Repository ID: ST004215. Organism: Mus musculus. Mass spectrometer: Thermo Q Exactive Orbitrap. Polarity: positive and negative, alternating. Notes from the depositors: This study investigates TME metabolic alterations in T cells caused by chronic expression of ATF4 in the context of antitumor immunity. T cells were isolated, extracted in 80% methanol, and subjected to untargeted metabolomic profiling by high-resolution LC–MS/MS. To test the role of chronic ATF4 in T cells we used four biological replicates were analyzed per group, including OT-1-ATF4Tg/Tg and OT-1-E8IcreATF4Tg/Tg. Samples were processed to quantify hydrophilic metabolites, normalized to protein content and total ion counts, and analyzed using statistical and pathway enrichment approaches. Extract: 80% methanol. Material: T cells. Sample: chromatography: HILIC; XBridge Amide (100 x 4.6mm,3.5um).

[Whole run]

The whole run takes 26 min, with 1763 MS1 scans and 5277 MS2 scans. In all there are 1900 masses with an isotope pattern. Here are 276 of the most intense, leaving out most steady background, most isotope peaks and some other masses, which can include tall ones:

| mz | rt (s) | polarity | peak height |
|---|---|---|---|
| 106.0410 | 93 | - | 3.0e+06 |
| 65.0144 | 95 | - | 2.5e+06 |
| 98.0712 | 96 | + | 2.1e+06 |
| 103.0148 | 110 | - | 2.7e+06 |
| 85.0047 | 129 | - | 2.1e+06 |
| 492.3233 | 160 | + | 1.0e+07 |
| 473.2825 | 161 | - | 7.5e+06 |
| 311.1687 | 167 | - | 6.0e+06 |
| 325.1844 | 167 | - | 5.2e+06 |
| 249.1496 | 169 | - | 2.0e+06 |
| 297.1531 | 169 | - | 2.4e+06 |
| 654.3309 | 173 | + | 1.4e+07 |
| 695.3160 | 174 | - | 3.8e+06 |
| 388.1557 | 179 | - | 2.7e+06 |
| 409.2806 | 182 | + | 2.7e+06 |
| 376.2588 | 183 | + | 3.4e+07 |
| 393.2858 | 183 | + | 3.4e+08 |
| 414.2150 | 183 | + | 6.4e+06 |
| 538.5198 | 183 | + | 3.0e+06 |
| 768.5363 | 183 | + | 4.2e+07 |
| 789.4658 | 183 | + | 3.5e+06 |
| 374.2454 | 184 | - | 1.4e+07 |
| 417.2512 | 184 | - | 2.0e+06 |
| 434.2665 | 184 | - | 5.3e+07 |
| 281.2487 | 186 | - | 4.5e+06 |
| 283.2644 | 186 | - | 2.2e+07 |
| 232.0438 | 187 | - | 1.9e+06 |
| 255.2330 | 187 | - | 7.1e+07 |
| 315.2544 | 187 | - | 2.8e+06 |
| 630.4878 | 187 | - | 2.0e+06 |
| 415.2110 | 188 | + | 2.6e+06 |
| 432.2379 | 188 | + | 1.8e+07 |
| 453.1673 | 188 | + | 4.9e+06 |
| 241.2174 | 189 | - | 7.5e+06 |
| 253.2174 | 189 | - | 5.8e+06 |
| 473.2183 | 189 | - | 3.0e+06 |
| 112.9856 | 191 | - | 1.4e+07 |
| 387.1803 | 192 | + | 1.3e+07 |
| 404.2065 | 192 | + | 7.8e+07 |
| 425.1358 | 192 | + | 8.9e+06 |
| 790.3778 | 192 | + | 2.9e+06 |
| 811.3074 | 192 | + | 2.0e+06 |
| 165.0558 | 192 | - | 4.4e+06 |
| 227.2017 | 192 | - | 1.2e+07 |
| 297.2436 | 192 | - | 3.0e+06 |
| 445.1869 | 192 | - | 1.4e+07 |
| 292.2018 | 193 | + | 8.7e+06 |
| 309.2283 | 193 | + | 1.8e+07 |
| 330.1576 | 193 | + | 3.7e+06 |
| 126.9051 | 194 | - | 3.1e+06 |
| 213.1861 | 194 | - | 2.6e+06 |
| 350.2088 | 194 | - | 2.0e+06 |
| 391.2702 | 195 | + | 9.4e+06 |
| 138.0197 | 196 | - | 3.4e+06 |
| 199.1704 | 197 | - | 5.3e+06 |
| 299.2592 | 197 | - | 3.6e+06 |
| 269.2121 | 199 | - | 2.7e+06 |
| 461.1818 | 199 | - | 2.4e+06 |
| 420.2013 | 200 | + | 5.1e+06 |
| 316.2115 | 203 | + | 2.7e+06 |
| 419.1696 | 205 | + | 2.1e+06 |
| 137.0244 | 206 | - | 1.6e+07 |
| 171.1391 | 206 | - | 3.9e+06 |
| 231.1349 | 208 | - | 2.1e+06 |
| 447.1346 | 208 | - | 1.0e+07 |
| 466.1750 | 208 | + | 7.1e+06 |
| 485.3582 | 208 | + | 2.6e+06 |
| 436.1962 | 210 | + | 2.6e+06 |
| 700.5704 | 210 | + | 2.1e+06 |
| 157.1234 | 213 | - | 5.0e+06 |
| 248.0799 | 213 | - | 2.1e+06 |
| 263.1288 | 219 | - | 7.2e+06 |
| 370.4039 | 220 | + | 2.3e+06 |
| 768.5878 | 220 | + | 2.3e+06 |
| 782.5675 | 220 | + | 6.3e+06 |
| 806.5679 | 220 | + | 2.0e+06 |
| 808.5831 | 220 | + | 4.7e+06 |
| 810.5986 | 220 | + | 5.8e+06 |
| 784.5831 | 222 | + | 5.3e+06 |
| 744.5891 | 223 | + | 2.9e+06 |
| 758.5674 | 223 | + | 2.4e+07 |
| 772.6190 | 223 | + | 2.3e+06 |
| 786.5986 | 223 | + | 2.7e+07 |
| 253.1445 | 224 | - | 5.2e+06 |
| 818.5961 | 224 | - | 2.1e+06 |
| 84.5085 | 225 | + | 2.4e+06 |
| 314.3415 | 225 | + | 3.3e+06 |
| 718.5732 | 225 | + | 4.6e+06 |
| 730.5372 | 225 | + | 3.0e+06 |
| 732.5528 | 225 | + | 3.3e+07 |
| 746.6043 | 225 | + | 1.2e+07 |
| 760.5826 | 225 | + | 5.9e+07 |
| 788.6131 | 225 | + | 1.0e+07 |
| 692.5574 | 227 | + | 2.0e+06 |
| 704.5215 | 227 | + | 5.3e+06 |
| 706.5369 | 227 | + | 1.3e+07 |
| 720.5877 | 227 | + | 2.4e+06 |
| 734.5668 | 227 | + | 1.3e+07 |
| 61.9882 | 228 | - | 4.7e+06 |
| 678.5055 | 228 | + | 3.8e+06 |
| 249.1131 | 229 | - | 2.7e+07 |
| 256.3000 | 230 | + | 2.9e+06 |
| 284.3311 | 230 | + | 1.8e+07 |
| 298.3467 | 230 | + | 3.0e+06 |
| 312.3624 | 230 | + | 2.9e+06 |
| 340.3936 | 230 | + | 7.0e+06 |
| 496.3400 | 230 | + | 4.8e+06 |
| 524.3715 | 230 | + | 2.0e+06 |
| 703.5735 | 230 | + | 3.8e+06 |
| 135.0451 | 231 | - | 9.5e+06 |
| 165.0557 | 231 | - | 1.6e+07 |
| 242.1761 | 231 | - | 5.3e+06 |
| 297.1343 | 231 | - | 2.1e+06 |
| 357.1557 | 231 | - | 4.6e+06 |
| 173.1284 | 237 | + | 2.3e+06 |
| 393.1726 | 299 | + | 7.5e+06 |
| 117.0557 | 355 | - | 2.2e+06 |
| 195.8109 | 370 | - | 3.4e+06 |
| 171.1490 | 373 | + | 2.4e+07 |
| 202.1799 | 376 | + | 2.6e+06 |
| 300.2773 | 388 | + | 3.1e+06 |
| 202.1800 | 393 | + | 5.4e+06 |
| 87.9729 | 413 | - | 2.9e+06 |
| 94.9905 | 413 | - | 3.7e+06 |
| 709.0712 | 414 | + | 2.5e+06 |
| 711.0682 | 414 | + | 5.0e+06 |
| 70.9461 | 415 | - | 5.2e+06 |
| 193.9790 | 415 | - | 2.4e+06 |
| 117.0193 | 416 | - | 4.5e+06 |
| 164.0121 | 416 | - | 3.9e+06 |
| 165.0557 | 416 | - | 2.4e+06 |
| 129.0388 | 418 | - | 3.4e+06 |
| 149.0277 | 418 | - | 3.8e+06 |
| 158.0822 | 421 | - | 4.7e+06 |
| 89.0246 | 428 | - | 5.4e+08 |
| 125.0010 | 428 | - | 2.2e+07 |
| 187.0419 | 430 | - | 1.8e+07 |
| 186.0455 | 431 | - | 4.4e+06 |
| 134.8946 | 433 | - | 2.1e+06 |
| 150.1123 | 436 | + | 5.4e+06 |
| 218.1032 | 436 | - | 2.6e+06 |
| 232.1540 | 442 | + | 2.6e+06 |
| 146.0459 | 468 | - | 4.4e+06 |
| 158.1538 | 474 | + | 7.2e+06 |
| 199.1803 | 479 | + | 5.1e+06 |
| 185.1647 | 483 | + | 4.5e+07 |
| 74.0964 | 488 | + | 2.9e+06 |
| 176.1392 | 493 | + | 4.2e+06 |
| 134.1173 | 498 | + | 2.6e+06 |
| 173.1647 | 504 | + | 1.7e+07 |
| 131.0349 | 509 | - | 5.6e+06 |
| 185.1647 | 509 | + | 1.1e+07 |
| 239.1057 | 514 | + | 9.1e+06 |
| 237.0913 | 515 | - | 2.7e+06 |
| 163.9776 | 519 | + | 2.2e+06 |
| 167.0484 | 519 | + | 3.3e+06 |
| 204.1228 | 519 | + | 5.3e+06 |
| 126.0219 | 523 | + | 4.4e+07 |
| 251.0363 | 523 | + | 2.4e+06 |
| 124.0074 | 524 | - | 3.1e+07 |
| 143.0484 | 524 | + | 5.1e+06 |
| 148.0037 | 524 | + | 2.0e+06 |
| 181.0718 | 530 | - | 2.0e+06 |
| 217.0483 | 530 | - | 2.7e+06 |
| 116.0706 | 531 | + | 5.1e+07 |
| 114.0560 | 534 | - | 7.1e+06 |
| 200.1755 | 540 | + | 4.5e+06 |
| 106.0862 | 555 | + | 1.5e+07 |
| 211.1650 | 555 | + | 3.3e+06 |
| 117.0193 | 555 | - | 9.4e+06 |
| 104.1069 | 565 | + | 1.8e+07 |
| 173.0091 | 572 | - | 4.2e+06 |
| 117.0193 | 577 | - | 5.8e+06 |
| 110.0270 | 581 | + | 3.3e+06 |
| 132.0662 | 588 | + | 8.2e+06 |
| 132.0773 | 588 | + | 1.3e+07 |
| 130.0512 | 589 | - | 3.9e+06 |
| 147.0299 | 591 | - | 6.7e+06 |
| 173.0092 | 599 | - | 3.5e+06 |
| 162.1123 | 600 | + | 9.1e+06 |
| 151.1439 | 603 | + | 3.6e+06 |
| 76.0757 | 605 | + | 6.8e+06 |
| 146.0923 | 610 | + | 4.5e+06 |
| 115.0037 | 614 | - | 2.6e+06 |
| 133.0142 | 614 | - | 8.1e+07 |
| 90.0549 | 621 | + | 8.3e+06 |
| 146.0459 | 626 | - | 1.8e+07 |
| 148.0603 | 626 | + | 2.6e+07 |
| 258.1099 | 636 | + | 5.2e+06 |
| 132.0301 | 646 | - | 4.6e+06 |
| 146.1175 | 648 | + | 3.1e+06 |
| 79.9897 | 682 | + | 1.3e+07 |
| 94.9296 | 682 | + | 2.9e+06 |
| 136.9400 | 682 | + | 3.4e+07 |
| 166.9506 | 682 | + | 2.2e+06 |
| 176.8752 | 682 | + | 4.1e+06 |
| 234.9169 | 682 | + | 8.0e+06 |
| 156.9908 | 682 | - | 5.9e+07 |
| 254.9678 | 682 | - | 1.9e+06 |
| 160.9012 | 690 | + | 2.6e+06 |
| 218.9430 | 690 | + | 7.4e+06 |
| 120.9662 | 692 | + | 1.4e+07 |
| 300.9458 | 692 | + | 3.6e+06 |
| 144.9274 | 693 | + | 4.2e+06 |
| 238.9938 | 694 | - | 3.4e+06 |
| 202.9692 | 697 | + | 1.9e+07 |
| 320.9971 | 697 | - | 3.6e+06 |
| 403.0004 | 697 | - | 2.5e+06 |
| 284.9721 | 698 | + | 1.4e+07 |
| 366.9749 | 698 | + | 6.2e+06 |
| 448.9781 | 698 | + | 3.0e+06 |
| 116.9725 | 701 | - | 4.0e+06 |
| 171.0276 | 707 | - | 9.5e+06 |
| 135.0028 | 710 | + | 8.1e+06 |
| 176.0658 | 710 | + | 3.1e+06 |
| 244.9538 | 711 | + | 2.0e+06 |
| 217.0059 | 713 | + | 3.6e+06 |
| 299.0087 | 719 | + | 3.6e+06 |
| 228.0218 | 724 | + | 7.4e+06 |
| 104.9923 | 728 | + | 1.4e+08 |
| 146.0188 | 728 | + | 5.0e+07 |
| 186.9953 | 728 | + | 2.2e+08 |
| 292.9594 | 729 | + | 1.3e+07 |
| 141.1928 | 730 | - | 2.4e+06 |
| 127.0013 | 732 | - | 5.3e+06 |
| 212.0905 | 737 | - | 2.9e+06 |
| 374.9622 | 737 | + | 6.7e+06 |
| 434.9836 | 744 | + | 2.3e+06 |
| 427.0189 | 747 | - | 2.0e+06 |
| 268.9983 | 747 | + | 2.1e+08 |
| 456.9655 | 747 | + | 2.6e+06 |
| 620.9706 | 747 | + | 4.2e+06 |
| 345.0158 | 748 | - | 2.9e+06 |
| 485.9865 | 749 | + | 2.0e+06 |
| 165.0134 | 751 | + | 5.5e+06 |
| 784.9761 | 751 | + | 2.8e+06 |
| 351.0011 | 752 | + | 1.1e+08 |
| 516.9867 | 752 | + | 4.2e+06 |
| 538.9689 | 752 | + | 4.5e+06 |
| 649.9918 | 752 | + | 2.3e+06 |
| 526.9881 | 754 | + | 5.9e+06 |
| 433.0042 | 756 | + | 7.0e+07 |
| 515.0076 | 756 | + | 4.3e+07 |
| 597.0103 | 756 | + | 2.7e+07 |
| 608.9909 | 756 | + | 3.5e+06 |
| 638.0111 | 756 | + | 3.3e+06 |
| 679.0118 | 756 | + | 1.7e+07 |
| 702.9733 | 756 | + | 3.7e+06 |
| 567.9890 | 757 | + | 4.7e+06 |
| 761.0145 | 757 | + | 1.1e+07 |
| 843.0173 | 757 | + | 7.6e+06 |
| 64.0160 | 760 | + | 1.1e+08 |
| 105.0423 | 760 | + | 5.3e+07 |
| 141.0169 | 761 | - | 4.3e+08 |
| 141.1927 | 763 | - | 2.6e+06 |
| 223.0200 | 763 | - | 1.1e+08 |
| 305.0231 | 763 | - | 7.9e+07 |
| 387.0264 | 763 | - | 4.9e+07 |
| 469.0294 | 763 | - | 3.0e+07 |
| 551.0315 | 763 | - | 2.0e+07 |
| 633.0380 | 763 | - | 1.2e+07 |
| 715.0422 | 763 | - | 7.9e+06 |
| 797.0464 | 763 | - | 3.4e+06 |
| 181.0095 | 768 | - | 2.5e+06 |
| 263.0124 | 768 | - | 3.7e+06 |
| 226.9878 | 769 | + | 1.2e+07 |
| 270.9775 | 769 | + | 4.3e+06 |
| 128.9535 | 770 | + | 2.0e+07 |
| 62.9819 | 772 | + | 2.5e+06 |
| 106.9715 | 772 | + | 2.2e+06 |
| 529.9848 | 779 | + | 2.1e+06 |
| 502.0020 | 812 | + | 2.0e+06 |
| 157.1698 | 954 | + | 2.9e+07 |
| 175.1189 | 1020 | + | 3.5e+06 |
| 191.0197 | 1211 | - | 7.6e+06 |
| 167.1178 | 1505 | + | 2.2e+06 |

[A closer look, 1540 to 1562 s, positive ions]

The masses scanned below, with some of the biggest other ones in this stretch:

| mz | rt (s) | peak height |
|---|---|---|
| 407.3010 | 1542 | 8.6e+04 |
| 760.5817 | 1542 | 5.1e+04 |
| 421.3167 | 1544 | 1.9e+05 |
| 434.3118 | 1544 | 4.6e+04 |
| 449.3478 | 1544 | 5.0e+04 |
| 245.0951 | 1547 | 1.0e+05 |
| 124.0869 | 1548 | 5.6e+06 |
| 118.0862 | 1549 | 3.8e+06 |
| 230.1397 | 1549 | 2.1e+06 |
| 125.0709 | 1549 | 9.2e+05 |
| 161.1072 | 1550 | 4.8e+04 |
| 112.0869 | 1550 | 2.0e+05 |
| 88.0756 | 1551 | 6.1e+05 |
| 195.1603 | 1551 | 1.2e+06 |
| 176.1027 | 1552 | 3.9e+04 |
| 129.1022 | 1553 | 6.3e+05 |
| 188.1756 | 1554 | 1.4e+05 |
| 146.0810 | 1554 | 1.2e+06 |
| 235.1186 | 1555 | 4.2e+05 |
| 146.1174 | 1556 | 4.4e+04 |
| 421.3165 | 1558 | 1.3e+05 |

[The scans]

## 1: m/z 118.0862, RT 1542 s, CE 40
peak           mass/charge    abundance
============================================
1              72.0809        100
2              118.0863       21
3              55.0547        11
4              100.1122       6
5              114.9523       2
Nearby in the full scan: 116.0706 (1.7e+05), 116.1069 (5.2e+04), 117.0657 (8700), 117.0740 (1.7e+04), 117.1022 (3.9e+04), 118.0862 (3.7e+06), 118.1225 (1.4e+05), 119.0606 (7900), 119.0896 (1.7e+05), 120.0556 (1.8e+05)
The ion is C5H12NO2+. Likely class: Carboxylic acids and derivatives.
Peak assignments: m/z 55.0547 C4H7+ loss of CH5NO2; m/z 72.0809 C4H10N+ loss of CH2O2; m/z 118.0863 precursor

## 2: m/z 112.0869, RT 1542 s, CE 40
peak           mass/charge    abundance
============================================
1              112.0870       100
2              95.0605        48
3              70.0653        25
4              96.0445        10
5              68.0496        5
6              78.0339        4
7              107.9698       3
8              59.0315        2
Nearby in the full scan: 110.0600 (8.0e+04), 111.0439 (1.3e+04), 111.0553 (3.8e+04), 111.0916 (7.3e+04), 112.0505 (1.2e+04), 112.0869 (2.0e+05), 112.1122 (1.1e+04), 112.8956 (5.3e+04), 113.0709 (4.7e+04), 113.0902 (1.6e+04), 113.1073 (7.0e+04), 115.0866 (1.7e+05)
The ion is C5H10N3+.
Peak assignments: m/z 68.0496 C4H6N+ loss of CH4N2; m/z 70.0653 C4H8N+ loss of CH2N2; m/z 95.0605 C5H7N2+ loss of NH3; m/z 112.0870 precursor

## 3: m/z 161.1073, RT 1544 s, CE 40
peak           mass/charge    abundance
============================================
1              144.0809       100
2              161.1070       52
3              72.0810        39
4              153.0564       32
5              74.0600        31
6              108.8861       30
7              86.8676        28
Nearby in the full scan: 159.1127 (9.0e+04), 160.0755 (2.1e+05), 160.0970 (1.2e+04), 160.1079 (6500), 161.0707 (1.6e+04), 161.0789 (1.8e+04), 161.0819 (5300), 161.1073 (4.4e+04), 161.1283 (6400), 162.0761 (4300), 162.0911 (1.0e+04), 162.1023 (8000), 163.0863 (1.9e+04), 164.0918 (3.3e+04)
C10H13N2+; most likely C10H12N2 as [M+H]+. No structure assigned.
Ranked candidates for C10H12N2 [M+H]+: Tryptamine, NCCc1c[nH]c2ccccc12 (0.35); (2-methyl-3H-indol-5-yl)methanamine, CC1=Nc2ccc(CN)cc2C1 (0.05); Anatabine, C1=CCC(c2cccnc2)NC1 (0.04); none of these (0.56)
Peak assignments: m/z 72.0810 C4H10N+ loss of C6H3N; m/z 144.0809 C10H10N+ loss of NH3; m/z 161.1070 precursor

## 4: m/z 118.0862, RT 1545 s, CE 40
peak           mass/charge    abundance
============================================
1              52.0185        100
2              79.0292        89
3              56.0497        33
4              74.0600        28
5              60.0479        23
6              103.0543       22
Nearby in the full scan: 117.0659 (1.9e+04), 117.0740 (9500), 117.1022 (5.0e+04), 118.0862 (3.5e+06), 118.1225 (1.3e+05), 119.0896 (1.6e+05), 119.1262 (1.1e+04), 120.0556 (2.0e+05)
The ion is C5H12NO2+.
Peak assignments: m/z 52.0185 C3H2N+; m/z 56.0497 C3H6N+ loss of C2H6O2; m/z 74.0600 C3H8NO+ loss of C2H4O

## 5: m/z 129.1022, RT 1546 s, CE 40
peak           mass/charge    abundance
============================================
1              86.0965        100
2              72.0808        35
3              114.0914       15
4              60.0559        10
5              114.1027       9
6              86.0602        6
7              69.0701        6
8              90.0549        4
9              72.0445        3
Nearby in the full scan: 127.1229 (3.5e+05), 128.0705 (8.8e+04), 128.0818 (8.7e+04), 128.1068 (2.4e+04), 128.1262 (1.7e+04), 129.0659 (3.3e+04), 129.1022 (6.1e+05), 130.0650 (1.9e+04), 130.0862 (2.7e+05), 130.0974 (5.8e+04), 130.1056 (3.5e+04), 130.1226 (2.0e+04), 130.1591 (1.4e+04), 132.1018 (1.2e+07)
The ion is C6H13N2O+.
Peak assignments: m/z 69.0701 C5H9+ loss of CH4N2O; m/z 72.0808 C4H10N+ loss of C2H3NO; m/z 86.0602 C4H8NO+ loss of C2H5N; m/z 86.0965 C5H12N+ loss of HNCO

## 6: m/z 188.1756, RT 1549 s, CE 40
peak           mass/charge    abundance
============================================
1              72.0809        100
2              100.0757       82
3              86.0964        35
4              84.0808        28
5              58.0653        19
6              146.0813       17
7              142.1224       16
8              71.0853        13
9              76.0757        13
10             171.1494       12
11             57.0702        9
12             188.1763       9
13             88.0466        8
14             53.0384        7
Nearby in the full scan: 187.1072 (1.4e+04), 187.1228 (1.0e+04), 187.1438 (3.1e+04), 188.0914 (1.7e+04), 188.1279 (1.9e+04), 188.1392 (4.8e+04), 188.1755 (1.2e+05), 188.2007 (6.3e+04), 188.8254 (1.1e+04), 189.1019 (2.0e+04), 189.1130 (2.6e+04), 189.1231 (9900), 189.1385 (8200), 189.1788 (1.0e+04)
Formula C9H21N3O, ion [M+H]+. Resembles N1-Acetylspermidine (CC(=O)NCCCNCCCCN) but not peak for peak; possibly an isomer.
Peak assignments: m/z 58.0653 C3H8N+ loss of C6H14N2O; m/z 72.0809 C4H10N+ loss of C5H12N2O; m/z 84.0808 C5H10N+ loss of C4H12N2O; m/z 86.0964 C5H12N+ loss of C4H10N2O; m/z 100.0757 C5H10NO+ loss of C4H12N2; m/z 142.1224 C8H16NO+ loss of CH6N2; m/z 171.1494 C9H19N2O+ loss of NH3; m/z 188.1763 precursor

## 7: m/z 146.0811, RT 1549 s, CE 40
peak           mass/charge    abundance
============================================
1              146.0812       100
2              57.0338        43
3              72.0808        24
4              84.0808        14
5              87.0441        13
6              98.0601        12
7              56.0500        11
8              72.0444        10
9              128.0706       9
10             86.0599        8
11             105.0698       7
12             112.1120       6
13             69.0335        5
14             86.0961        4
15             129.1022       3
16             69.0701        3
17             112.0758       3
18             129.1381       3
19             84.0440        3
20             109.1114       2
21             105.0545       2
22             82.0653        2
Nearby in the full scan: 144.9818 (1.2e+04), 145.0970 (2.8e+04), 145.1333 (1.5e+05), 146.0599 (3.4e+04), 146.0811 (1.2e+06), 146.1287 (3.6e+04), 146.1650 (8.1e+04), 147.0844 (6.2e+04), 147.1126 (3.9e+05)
The ion is C6H12NO3+.
Peak assignments: m/z 56.0500 C3H6N+ loss of C3H6O3; m/z 57.0338 C3H5O+ loss of C3H7NO2; m/z 69.0335 C4H5O+ loss of C2H7NO2; m/z 69.0701 C5H9+ loss of CH3NO3; m/z 72.0444 C3H6NO+ loss of C3H6O2; m/z 72.0808 C4H10N+ loss of C2H2O3; m/z 82.0653 C5H8N+ loss of CH2O2 + H2O; m/z 84.0440 C4H6NO+ loss of C2H6O2; m/z 84.0808 C5H10N+ loss of CH2O3; m/z 86.0599 C4H8NO+ loss of C2H4O2; m/z 87.0441 C4H7O2+ loss of C2H5NO; m/z 98.0601 C5H8NO+ loss of CH4O2; m/z 105.0545 C4H9O3+ loss of C2H3N; m/z 128.0706 C6H10NO2+ loss of H2O; m/z 146.0812 precursor

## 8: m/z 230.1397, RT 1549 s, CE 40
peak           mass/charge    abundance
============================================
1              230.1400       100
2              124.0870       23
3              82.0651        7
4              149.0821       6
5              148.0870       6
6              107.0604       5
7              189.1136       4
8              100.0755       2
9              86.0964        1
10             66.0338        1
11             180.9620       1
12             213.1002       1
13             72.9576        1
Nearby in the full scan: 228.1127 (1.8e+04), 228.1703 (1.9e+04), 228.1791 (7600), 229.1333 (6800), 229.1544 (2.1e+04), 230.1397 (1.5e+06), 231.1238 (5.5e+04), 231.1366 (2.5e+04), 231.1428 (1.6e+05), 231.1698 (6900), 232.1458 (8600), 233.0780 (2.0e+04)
The ion is C12H16N5+. Likely class: Diazines.
Peak assignments: m/z 82.0651 C5H8N+ loss of C7H8N4; m/z 107.0604 C6H7N2+ loss of C6H9N3; m/z 124.0870 C6H10N3+ loss of C6H6N2; m/z 148.0870 C8H10N3+ loss of C4H6N2; m/z 149.0821 C7H9N4+ loss of C5H7N; m/z 189.1136 C10H13N4+ loss of C2H3N; m/z 230.1400 precursor

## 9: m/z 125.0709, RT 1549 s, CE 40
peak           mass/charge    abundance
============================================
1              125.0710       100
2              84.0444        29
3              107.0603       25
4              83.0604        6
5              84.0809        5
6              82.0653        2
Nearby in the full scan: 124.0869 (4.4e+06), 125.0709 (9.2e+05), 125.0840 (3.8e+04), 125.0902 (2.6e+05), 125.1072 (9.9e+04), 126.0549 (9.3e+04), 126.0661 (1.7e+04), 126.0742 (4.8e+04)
The ion is C6H9N2O+.
Peak assignments: m/z 82.0653 C5H8N+ loss of HNCO; m/z 83.0604 C4H7N2+ loss of C2H2O; m/z 84.0444 C4H6NO+ loss of C2H3N; m/z 107.0603 C6H7N2+ loss of H2O; m/z 125.0710 precursor

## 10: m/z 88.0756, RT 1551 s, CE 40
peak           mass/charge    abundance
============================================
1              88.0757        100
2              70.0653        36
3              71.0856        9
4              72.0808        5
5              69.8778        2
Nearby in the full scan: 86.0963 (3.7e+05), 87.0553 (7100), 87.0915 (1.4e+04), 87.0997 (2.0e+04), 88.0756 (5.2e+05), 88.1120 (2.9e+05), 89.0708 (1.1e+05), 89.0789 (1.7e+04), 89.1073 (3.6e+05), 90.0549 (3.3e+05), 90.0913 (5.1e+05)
C4H10NO+; most likely C4H9NO as [M+H]+. No structure assigned.
Peak assignments: m/z 70.0653 C4H8N+ loss of H2O; m/z 88.0757 precursor

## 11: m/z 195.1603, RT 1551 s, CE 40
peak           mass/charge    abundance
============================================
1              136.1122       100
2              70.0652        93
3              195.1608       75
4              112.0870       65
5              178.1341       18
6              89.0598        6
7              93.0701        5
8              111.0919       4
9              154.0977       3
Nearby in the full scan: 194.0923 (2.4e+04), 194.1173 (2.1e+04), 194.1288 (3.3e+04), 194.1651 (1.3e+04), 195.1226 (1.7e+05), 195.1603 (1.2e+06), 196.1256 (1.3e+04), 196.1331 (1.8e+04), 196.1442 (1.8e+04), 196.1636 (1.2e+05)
C10H19N4+; most likely C10H18N4 as [M+H]+. No structure assigned.
Peak assignments: m/z 70.0652 C4H8N+ loss of C6H11N3; m/z 93.0701 C7H9+ loss of C3H10N4; m/z 112.0870 C5H10N3+ loss of C5H9N; m/z 136.1122 C9H14N+ loss of CH5N3; m/z 178.1341 C10H16N3+ loss of NH3; m/z 195.1608 precursor

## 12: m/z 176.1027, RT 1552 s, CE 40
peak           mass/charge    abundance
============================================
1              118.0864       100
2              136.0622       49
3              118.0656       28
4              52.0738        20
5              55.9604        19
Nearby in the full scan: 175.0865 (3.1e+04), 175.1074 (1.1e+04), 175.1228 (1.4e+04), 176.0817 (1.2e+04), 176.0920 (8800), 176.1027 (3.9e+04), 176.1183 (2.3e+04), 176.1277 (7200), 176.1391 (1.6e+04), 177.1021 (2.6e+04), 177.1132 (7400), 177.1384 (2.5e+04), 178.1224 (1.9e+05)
Low-mass fragments fit 118.0864 C5H12NO2+. The spectrum may be mixed.

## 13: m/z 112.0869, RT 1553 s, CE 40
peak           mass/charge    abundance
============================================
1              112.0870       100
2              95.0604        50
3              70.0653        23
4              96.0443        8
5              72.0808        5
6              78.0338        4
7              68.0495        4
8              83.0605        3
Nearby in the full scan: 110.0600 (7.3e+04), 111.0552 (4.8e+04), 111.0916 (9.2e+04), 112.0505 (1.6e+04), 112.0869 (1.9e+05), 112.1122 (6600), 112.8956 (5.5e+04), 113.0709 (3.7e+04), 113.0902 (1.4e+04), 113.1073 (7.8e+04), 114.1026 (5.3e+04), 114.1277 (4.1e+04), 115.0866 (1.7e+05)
The ion is C5H10N3+. Likely class: Organonitrogen compounds.
Peak assignments: m/z 68.0495 C4H6N+ loss of CH4N2; m/z 70.0653 C4H8N+ loss of CH2N2; m/z 72.0808 C4H10N+ loss of CN2; m/z 83.0605 C4H7N2+ loss of CH3N; m/z 95.0604 C5H7N2+ loss of NH3; m/z 112.0870 precursor

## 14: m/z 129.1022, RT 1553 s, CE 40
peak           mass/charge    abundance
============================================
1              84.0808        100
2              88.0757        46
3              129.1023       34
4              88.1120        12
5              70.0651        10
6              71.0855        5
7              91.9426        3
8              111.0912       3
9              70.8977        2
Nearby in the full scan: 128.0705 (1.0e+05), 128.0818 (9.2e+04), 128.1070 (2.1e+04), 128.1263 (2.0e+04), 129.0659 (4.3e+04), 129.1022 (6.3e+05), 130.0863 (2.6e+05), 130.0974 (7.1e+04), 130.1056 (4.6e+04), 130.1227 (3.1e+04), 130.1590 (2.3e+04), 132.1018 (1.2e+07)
The ion is C6H13N2O+.
Peak assignments: m/z 70.0651 C4H8N+ loss of C2H5NO; m/z 71.0855 C5H11+ loss of CH2N2O; m/z 84.0808 C5H10N+ loss of CH3NO; m/z 88.0757 C4H10NO+ loss of C2H3N; m/z 129.1023 precursor

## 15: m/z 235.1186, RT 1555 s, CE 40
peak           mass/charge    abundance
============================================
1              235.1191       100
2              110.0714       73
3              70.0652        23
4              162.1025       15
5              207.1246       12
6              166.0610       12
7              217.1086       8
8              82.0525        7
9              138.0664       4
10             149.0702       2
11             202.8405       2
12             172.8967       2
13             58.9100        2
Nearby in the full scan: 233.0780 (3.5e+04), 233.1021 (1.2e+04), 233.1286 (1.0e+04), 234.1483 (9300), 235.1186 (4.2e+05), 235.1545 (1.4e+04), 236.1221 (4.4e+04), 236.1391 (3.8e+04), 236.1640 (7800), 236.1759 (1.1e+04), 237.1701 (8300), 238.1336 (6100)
Putatively Cyclo(his-pro) (C11H14N4O2, [M+H]+): C1CC2C(=O)NC(Cc3cnc[nH]3)C(=O)N2C1. (Organic acids and derivatives / Carboxylic acids and derivatives).
Peak assignments: m/z 70.0652 C4H8N+ loss of C7H7N3O2; m/z 110.0714 C5H8N3+ loss of C6H7NO2; m/z 138.0664 C6H8N3O+ loss of C5H7NO; m/z 162.1025 C9H12N3+ loss of C2H3NO2; m/z 166.0610 C7H8N3O2+ loss of C4H7N; m/z 207.1246 C10H15N4O+ loss of CO; m/z 217.1086 C11H13N4O+ loss of H2O; m/z 235.1191 precursor

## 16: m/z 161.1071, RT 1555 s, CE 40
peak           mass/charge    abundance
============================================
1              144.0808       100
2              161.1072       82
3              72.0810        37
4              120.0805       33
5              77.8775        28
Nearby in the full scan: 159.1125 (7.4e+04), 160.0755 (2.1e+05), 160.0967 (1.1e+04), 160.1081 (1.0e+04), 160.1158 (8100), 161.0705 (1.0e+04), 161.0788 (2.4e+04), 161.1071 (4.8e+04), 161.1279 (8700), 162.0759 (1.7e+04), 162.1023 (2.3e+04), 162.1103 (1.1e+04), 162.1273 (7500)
The ion is C10H13N2+.
Peak assignments: m/z 72.0810 C4H10N+ loss of C6H3N; m/z 120.0805 C8H10N+ loss of C2H3N; m/z 144.0808 C10H10N+ loss of NH3; m/z 161.1072 precursor

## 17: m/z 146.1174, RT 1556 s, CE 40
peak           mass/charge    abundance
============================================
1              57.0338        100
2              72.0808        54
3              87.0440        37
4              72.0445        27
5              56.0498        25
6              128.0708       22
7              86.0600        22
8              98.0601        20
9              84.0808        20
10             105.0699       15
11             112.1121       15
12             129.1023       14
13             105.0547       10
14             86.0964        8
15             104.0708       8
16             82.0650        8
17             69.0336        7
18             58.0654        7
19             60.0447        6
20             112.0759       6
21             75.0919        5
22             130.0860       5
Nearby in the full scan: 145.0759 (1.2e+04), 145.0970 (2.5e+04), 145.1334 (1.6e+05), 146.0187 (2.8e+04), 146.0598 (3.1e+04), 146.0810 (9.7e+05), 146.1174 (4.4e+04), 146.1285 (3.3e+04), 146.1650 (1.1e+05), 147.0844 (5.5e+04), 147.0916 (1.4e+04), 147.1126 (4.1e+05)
The ion is C7H16NO2+.
Peak assignments: m/z 56.0498 C3H6N+ loss of C4H10O2; m/z 57.0338 C3H5O+ loss of C4H11NO; m/z 58.0654 C3H8N+ loss of C4H8O2; m/z 60.0447 C2H6NO+ loss of C5H10O; m/z 69.0336 C4H5O+; m/z 72.0445 C3H6NO+ loss of C4H10O; m/z 72.0808 C4H10N+ loss of C3H6O2; m/z 82.0650 C5H8N+; m/z 84.0808 C5H10N+ loss of C2H6O2; m/z 86.0600 C4H8NO+ loss of C3H8O; m/z 86.0964 C5H12N+ loss of C2H4O2; m/z 87.0440 C4H7O2+ loss of C3H9N; m/z 98.0601 C5H8NO+; m/z 104.0708 C4H10NO2+ loss of C3H6; m/z 112.0759 C6H10NO+; m/z 130.0860 C6H12NO2+ loss of CH4

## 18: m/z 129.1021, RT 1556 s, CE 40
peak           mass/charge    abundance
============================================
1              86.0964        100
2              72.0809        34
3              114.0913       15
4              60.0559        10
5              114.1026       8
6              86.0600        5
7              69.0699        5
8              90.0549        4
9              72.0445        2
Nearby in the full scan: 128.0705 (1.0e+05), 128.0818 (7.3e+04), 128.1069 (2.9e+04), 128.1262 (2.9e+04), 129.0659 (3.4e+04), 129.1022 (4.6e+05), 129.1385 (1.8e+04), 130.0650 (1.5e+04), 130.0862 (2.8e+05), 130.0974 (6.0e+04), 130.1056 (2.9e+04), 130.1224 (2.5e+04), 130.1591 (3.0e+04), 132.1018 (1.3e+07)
The ion is C6H13N2O+.
Peak assignments: m/z 69.0699 C5H9+ loss of CH4N2O; m/z 72.0809 C4H10N+ loss of C2H3NO; m/z 86.0600 C4H8NO+ loss of C2H5N; m/z 86.0964 C5H12N+ loss of HNCO

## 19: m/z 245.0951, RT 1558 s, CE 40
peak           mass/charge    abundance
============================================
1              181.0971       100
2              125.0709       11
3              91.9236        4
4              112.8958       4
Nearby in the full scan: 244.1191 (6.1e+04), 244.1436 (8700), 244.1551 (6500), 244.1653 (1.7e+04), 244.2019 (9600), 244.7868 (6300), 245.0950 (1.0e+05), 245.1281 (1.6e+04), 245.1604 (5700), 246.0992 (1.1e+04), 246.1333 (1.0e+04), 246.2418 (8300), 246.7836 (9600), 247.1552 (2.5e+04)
C10H17N2O3S+; most likely C10H16N2O3S as [M+H]+. No structure assigned.
Ranked candidates for C10H16N2O3S [M+H]+: Cyclo(L-Pro-OMet), C[S+]([O-])CCC1NC(=O)C2CCCN2C1=O (0.41); none of these (0.59)
Peak assignments: m/z 125.0709 C6H9N2O+ loss of C4H8O2S; m/z 181.0971 C9H13N2O2+ loss of CH4OS

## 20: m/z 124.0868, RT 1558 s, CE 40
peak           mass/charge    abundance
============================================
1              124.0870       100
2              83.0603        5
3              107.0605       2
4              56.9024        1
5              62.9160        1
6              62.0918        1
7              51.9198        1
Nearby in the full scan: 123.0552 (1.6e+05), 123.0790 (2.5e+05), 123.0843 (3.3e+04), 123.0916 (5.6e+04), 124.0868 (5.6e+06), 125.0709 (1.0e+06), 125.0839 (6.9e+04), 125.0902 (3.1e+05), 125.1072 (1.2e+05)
The ion is C6H10N3+. May be an in-source fragment.
Peak assignments: m/z 83.0603 C4H7N2+ loss of C2H3N; m/z 107.0605 C6H7N2+ loss of NH3; m/z 124.0870 precursor

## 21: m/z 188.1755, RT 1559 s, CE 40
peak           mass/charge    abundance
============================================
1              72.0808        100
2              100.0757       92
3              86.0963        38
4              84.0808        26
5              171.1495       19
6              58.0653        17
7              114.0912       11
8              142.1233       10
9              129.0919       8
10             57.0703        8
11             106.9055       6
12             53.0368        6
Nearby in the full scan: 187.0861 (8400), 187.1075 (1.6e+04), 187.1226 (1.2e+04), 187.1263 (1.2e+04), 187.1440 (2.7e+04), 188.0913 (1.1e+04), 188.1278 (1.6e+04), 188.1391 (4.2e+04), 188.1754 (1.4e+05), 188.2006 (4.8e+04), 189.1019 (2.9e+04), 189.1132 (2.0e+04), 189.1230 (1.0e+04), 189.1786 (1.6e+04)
Level 3: C9H21N3O | [M+H]+ | N1-Acetylspermidine or isomer | C(CNCCCCN)CNC(C)=O.
Peak assignments: m/z 58.0653 C3H8N+ loss of C6H14N2O; m/z 72.0808 C4H10N+ loss of C5H12N2O; m/z 84.0808 C5H10N+ loss of C4H12N2O; m/z 86.0963 C5H12N+ loss of C4H10N2O; m/z 100.0757 C5H10NO+ loss of C4H12N2; m/z 114.0912 C6H12NO+ loss of C3H10N2; m/z 171.1495 C9H19N2O+ loss of NH3

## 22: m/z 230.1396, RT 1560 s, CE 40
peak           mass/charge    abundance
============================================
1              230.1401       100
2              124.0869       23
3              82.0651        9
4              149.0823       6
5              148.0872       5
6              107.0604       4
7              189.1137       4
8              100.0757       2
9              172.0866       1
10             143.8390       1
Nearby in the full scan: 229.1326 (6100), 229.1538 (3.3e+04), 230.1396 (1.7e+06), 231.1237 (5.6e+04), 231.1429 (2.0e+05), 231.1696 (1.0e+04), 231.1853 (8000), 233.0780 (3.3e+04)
The ion is C12H16N5+.
Peak assignments: m/z 82.0651 C5H8N+ loss of C7H8N4; m/z 107.0604 C6H7N2+ loss of C6H9N3; m/z 124.0869 C6H10N3+ loss of C6H6N2; m/z 148.0872 C8H10N3+ loss of C4H6N2; m/z 149.0823 C7H9N4+ loss of C5H7N; m/z 172.0866 C10H10N3+ loss of C2H6N2; m/z 189.1137 C10H13N4+ loss of C2H3N; m/z 230.1401 precursor

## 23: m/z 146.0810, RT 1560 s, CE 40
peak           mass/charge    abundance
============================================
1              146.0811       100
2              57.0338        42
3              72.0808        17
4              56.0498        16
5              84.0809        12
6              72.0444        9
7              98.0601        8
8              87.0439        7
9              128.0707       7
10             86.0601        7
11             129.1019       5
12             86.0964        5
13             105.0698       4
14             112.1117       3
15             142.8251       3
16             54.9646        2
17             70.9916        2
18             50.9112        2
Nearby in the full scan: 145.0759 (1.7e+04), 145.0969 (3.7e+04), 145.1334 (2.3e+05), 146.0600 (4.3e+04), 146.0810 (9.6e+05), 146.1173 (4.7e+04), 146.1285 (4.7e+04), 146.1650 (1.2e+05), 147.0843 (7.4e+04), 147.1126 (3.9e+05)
C6H12NO3+; most likely C6H11NO3 as [M+H]+. No structure assigned.
Peak assignments: m/z 56.0498 C3H6N+ loss of C3H6O3; m/z 57.0338 C3H5O+ loss of C3H7NO2; m/z 72.0444 C3H6NO+ loss of C3H6O2; m/z 72.0808 C4H10N+ loss of C2H2O3; m/z 84.0809 C5H10N+ loss of CH2O3; m/z 86.0601 C4H8NO+ loss of C2H4O2; m/z 87.0439 C4H7O2+ loss of C2H5NO; m/z 98.0601 C5H8NO+ loss of CH4O2; m/z 128.0707 C6H10NO2+ loss of H2O; m/z 146.0811 precursor

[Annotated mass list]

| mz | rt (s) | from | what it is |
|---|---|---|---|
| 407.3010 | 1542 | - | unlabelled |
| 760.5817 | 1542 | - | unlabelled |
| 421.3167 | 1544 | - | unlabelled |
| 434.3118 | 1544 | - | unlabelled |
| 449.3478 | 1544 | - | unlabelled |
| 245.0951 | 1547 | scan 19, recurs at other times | probably C10H16N2O3S [M+H]+ (perhaps background, or a peak's tail) |
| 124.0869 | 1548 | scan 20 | C6H10N3+ |
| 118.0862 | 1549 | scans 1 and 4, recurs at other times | C5H12NO2+ (perhaps background, or a peak's tail) |
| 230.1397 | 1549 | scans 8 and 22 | C12H16N5+ |
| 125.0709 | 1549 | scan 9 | C6H9N2O+ |
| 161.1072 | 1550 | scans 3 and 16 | probably C10H12N2 [M+H]+ |
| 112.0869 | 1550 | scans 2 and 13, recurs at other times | C5H10N3+ (perhaps background, or a peak's tail) |
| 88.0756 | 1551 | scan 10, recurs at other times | probably C4H9NO [M+H]+ (perhaps background, or a peak's tail) |
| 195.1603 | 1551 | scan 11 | probably C10H18N4 [M+H]+ |
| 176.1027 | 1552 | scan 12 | unlabelled |
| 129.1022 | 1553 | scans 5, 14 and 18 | C6H13N2O+ |
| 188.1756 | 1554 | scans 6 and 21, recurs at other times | tentatively N1-Acetylspermidine or an isomer, C9H21N3O [M+H]+ (perhaps background, or a peak's tail) |
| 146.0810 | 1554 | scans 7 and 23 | probably C6H11NO3 [M+H]+ |
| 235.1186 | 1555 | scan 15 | putatively Cyclo(his-pro), C11H14N4O2 [M+H]+ |
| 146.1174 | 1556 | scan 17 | C7H16NO2+ |
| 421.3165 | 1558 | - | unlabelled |